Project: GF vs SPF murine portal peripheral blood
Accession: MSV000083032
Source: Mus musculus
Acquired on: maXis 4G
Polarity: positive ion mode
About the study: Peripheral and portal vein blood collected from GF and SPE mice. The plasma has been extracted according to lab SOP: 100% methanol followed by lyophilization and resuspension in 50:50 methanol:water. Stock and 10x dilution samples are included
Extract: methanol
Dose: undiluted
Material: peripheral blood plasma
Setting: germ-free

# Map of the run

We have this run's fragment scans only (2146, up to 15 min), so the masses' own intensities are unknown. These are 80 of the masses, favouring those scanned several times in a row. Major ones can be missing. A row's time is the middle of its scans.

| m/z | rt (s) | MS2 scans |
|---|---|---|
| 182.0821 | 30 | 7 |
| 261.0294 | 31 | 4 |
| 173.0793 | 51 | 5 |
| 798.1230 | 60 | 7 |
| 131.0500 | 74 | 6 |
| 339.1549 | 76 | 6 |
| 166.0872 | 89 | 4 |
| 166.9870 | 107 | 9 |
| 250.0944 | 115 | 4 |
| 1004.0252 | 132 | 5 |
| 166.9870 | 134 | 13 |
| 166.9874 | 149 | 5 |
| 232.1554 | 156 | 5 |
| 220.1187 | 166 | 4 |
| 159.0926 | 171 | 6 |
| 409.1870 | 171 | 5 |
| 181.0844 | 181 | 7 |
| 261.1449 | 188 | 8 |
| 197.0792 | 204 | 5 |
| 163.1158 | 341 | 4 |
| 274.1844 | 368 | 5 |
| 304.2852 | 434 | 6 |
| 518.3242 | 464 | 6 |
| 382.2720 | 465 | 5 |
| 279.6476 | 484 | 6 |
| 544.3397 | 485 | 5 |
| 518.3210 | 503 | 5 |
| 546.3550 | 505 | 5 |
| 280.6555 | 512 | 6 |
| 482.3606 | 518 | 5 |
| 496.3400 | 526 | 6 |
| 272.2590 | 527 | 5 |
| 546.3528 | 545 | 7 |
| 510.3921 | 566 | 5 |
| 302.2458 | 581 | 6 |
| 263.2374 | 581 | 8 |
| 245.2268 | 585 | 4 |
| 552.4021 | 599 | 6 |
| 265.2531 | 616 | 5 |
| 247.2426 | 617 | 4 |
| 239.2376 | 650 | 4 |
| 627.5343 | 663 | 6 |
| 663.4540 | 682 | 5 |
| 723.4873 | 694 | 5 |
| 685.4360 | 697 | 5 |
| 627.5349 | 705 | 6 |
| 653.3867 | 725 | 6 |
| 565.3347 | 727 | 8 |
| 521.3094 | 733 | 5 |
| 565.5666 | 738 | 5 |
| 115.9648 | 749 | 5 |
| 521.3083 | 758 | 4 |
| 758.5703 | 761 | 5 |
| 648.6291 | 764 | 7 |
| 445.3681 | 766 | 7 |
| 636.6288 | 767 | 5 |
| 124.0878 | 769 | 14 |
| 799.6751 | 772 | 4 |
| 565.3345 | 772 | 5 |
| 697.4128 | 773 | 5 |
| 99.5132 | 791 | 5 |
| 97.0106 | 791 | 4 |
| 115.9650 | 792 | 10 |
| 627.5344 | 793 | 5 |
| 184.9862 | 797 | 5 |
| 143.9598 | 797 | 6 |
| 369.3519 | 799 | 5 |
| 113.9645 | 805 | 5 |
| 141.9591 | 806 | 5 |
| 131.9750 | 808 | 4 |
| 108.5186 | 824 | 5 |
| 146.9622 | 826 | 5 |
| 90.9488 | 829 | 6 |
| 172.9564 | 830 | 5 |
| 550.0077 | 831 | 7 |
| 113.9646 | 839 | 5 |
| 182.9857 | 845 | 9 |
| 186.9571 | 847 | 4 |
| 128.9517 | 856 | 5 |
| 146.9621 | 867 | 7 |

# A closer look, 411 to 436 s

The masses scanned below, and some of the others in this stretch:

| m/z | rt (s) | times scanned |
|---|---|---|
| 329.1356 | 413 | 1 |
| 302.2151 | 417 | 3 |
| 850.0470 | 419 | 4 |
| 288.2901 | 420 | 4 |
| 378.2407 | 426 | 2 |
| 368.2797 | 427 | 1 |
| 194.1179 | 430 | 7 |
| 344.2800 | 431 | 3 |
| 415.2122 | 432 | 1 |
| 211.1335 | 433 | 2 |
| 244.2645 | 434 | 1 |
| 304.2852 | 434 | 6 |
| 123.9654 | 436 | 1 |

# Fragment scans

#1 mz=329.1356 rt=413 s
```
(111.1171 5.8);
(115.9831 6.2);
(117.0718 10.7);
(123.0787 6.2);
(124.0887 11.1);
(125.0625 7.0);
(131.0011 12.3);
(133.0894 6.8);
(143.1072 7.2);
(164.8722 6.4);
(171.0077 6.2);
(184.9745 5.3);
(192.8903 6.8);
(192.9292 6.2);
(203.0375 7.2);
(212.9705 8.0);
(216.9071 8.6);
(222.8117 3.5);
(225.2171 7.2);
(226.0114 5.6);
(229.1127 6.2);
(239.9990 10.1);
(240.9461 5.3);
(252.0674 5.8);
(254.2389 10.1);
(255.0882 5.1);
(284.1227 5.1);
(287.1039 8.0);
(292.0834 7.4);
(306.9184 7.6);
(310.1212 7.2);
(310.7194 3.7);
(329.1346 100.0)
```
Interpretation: Ion formula probably C17H22NaO5+. This ion alone may not settle the call.

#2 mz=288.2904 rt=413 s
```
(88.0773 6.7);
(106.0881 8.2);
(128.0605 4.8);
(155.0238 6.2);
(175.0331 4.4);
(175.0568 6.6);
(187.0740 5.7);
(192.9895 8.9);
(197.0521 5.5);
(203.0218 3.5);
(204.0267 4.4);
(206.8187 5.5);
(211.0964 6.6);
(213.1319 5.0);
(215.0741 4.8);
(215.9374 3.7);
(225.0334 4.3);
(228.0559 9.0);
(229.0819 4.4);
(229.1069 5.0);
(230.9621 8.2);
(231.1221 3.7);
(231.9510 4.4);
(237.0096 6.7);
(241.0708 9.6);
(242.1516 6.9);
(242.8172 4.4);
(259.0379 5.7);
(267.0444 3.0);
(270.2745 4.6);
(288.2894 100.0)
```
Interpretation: Ion formula probably C17H38NO2+.

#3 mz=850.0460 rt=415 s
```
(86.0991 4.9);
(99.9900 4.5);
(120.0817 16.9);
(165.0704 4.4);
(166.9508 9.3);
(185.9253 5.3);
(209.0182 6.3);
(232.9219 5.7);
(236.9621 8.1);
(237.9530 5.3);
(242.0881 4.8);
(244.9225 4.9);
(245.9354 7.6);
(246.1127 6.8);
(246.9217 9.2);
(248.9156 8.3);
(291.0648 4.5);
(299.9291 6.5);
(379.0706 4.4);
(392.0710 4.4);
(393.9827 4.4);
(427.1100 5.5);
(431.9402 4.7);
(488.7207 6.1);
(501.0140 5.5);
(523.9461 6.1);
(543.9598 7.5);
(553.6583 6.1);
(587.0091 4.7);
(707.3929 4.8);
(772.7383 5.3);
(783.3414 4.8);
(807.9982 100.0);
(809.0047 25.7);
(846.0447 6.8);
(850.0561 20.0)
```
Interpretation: Precursor loses C3H6 to 807.9982. Low-mass fragments fit 120.0817 C8H10N+. Often a marker: 120.0817 (phenylalanine immonium); isomers are possible. Formula: undetermined. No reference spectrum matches.

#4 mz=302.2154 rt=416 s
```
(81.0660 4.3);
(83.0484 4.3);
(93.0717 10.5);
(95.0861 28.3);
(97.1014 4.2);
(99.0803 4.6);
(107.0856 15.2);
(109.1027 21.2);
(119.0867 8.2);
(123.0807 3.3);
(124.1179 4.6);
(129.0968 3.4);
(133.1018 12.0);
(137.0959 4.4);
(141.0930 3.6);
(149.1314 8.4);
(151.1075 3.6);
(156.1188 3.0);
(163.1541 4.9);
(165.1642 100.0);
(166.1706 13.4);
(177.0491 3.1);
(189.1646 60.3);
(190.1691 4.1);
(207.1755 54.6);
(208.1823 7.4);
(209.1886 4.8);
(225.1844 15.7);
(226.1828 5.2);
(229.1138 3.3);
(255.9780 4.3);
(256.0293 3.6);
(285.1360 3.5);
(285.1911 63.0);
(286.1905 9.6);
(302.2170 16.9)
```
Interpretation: Composition C16H32NO2S+; not identified further. Estimated probability 0.97.
Peak formulas, by exact mass:
  302.2170 = C16H32NO2S+ (precursor)
  285.1911 = C16H29O2S+ (NH3 lost)
  226.1828 = C13H24NO2+ (C3H8S lost)
  225.1844 = C14H25O2+ (C2H7NS lost)
  207.1755 = C14H23O+
  189.1646 = C14H21+
  165.1642 = C12H21+
  137.0959 = C9H13O+
  133.1018 = C10H13+
  119.0867 = C9H11+
  109.1027 = C8H13+
  107.0856 = C8H11+
  99.0803 = C6H11O+
  97.1014 = C7H13+
  95.0861 = C7H11+
  93.0717 = C7H9+
  83.0484 = C5H7O+

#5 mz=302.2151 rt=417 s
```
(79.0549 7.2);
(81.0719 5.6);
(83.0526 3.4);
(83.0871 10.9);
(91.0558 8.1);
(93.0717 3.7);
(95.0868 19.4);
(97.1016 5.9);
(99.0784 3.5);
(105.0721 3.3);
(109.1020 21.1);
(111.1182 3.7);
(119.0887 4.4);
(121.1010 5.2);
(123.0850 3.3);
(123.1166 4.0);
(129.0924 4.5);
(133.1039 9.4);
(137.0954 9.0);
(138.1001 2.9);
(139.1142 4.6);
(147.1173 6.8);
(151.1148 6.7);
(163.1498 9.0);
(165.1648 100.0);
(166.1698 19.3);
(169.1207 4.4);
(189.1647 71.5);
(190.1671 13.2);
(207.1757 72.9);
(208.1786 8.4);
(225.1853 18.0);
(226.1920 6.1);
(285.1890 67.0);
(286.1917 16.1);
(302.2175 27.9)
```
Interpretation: Composition C16H32NO2S+; not identified further. Estimated probability 0.97. Class: Fatty Acyls.
Peak formulas, by exact mass:
  302.2175 = C16H32NO2S+ (precursor)
  285.1890 = C16H29O2S+ (NH3 lost)
  225.1853 = C14H25O2+ (C2H7NS lost)
  207.1757 = C14H23O+
  189.1647 = C14H21+
  165.1648 = C12H21+
  163.1498 = C12H19+
  147.1173 = C11H15+
  133.1039 = C7H17S+
  129.0924 = C7H13O2+
  123.1166 = C9H15+
  121.1010 = C9H13+
  119.0887 = C6H15S+
  109.1020 = C8H13+
  97.1016 = C7H13+
  95.0868 = C7H11+
  91.0558 = C7H7+
  83.0871 = C6H11+
  79.0549 = C6H7+

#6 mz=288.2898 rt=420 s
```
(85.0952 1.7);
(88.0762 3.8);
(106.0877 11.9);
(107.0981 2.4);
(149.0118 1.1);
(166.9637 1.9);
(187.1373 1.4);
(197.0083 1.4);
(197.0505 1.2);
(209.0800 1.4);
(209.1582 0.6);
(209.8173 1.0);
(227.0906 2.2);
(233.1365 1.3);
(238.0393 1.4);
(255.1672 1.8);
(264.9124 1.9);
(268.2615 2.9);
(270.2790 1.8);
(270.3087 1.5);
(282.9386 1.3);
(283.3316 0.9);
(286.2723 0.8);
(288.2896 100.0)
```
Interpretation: Composition C17H38NO2+; not identified further.

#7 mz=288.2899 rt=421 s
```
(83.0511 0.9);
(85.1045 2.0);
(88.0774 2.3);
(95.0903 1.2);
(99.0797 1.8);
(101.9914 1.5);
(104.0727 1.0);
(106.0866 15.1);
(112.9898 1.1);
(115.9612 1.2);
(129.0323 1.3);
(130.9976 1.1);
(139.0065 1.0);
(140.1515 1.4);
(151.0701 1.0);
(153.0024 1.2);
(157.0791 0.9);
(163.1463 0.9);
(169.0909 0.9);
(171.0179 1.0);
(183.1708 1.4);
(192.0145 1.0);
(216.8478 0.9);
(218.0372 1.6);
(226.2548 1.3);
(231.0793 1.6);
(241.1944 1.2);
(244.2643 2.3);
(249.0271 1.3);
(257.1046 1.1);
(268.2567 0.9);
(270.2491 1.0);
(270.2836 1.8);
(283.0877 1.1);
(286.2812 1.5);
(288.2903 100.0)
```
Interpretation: Composition C17H38NO2+; not identified further. Estimated probability 0.92.
Structure candidates for C17H34O2 [M+NH4]+, most likely first:
  Methyl hexadecanoate, CCCCCCCCCCCCCCCC(=O)OC: 26%
  FA 17:0, CCCCCCCCCCCCCCCCC(=O)O: 18%
  none of these: 56%
Peak formulas, by exact mass:
  288.2903 = C17H38NO2+ (precursor)
  244.2643 = C15H34NO+ (C2H4O lost)
  226.2548 = C15H32N+ (C2H6O2 lost)
  106.0866 = C4H12NO2+
  99.0797 = C6H11O+
  88.0774 = C4H10NO+
  83.0511 = C5H7O+

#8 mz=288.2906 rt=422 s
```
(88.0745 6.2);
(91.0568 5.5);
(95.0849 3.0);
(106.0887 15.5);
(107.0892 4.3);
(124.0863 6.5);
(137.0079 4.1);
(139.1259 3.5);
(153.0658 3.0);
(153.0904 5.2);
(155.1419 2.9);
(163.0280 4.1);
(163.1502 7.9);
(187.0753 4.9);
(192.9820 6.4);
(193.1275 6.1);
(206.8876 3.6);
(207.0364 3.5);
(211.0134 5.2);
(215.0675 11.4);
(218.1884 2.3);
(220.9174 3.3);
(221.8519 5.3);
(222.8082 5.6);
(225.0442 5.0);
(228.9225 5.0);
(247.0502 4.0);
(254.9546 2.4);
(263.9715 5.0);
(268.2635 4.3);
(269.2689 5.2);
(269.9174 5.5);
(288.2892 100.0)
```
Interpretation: Ion formula probably C17H38NO2+.

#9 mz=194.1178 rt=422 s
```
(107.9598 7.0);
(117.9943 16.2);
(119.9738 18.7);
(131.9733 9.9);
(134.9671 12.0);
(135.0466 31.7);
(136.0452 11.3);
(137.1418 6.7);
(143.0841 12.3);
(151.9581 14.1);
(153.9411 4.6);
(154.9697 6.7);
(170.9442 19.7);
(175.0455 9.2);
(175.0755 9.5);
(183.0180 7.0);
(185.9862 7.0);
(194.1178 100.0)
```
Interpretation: Ion formula probably C11H16NO2+. This scan alone may not settle the call. Much of the strong signal is not assigned to this ion.

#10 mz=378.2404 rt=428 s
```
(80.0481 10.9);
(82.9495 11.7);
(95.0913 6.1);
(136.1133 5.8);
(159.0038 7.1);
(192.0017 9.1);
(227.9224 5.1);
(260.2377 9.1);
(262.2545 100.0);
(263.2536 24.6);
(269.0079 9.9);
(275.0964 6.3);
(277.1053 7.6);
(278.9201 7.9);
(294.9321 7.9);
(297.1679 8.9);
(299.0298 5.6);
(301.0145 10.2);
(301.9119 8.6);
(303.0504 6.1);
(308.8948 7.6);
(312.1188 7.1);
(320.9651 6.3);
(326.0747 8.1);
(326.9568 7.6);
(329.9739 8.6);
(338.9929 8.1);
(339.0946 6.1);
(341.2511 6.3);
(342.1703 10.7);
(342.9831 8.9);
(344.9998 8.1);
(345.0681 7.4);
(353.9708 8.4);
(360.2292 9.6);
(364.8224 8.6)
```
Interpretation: Ion formula probably C18H37NO5P+. Much of the strong signal is not assigned to this ion.

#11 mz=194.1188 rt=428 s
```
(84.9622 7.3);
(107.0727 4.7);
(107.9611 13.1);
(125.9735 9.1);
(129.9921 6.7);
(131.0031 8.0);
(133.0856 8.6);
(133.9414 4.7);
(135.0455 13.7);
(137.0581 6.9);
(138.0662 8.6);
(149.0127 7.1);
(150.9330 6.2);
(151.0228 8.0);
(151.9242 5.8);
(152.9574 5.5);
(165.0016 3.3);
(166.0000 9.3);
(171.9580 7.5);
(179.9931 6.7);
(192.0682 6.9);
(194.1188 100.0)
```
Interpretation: Ion formula probably C11H16NO2+. This scan alone may not settle the call.

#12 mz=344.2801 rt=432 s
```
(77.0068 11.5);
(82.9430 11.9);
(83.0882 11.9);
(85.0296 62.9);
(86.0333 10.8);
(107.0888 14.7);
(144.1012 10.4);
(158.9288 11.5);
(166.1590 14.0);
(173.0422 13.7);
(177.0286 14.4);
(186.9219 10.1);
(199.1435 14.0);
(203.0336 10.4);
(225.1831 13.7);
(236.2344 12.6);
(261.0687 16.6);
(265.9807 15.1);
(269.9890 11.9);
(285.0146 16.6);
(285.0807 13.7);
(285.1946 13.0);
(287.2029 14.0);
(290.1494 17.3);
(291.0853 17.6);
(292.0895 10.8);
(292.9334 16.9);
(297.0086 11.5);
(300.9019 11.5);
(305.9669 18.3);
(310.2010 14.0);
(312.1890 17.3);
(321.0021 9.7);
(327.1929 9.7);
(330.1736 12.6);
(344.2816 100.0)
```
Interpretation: Ion formula probably C19H38NO4+. Much of the strong signal is not assigned to this ion.

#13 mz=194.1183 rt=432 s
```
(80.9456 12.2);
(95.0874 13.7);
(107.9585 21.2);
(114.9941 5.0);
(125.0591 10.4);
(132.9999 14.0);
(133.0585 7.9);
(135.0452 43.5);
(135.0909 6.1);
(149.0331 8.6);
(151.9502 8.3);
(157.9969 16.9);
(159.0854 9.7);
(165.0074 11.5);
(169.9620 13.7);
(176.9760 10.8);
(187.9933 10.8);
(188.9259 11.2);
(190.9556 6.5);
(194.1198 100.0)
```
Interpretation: Ion formula probably C11H16NO2+.

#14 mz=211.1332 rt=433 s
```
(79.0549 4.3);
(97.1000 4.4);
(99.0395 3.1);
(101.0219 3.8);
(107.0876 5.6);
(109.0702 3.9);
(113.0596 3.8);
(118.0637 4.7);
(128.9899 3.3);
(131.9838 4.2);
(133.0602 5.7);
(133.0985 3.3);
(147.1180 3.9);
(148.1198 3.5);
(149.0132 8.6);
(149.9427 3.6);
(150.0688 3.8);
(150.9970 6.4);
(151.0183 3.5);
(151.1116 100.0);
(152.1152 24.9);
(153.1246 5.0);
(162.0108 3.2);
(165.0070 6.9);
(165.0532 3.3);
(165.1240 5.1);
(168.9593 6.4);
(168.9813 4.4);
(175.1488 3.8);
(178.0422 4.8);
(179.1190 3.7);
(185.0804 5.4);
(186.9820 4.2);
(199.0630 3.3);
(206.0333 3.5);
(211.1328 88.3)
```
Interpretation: Ion C12H19O3+, likely [M+H]+ of C12H18O3; structure open. Estimated probability 0.88.
Structure candidates for C12H18O3 [M+H]+, most likely first:
  Jasmonic acid, CCC=CCC1C(=O)CCC1CC(=O)O: 7%
  CC(=O)OC1OC=C(C)C2CCC(C)C12: 4%
  none of these: 89%
Peak formulas, by exact mass:
  211.1328 = C12H19O3+ (precursor)
  151.1116 = C10H15O+ (C2H4O2 lost)
  79.0549 = C6H7+

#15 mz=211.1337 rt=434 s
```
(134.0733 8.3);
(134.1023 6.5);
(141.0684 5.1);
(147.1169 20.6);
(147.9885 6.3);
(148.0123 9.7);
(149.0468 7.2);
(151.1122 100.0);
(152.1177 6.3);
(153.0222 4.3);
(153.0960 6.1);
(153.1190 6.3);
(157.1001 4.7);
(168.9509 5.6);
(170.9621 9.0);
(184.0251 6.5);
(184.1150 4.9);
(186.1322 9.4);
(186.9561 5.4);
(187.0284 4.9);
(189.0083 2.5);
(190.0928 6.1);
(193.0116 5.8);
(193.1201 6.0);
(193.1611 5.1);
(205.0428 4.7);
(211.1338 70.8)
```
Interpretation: Ion C12H19O3+, likely [M+H]+ of C12H18O3; structure open. Estimated probability 0.81.
Peak formulas, by exact mass:
  211.1338 = C12H19O3+ (precursor)
  151.1122 = C10H15O+ (C2H4O2 lost)
  147.1169 = C11H15+ (CH2O2 + H2O lost)

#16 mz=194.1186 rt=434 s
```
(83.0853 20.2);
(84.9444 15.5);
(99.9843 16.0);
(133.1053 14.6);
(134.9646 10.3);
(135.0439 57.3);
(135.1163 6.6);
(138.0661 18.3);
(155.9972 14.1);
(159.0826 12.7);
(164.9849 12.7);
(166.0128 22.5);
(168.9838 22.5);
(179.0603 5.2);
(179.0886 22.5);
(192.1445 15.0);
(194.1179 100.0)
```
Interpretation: Ion formula probably C11H16NO2+. This scan alone may not settle the call.

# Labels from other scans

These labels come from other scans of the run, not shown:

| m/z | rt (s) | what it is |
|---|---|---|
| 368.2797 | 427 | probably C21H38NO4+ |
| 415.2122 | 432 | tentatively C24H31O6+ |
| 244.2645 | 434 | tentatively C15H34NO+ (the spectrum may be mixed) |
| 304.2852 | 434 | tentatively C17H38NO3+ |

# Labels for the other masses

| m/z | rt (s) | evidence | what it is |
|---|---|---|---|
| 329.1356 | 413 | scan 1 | tentatively C17H22NaO5+ |
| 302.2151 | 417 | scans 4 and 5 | C16H32NO2S+ |
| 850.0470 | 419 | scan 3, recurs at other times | unassigned (perhaps background, or a peak's tail) |
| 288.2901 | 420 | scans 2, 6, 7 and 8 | tentatively C17H38NO2+ |
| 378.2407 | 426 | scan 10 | tentatively C18H37NO5P+ (the spectrum may be mixed) |
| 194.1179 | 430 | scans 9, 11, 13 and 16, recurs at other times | tentatively C11H16NO2+ (the spectrum may be mixed) (perhaps background, or a peak's tail) |
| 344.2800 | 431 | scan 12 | tentatively C19H38NO4+ (the spectrum may be mixed) |
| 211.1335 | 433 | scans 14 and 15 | probably C12H18O3 [M+H]+ |
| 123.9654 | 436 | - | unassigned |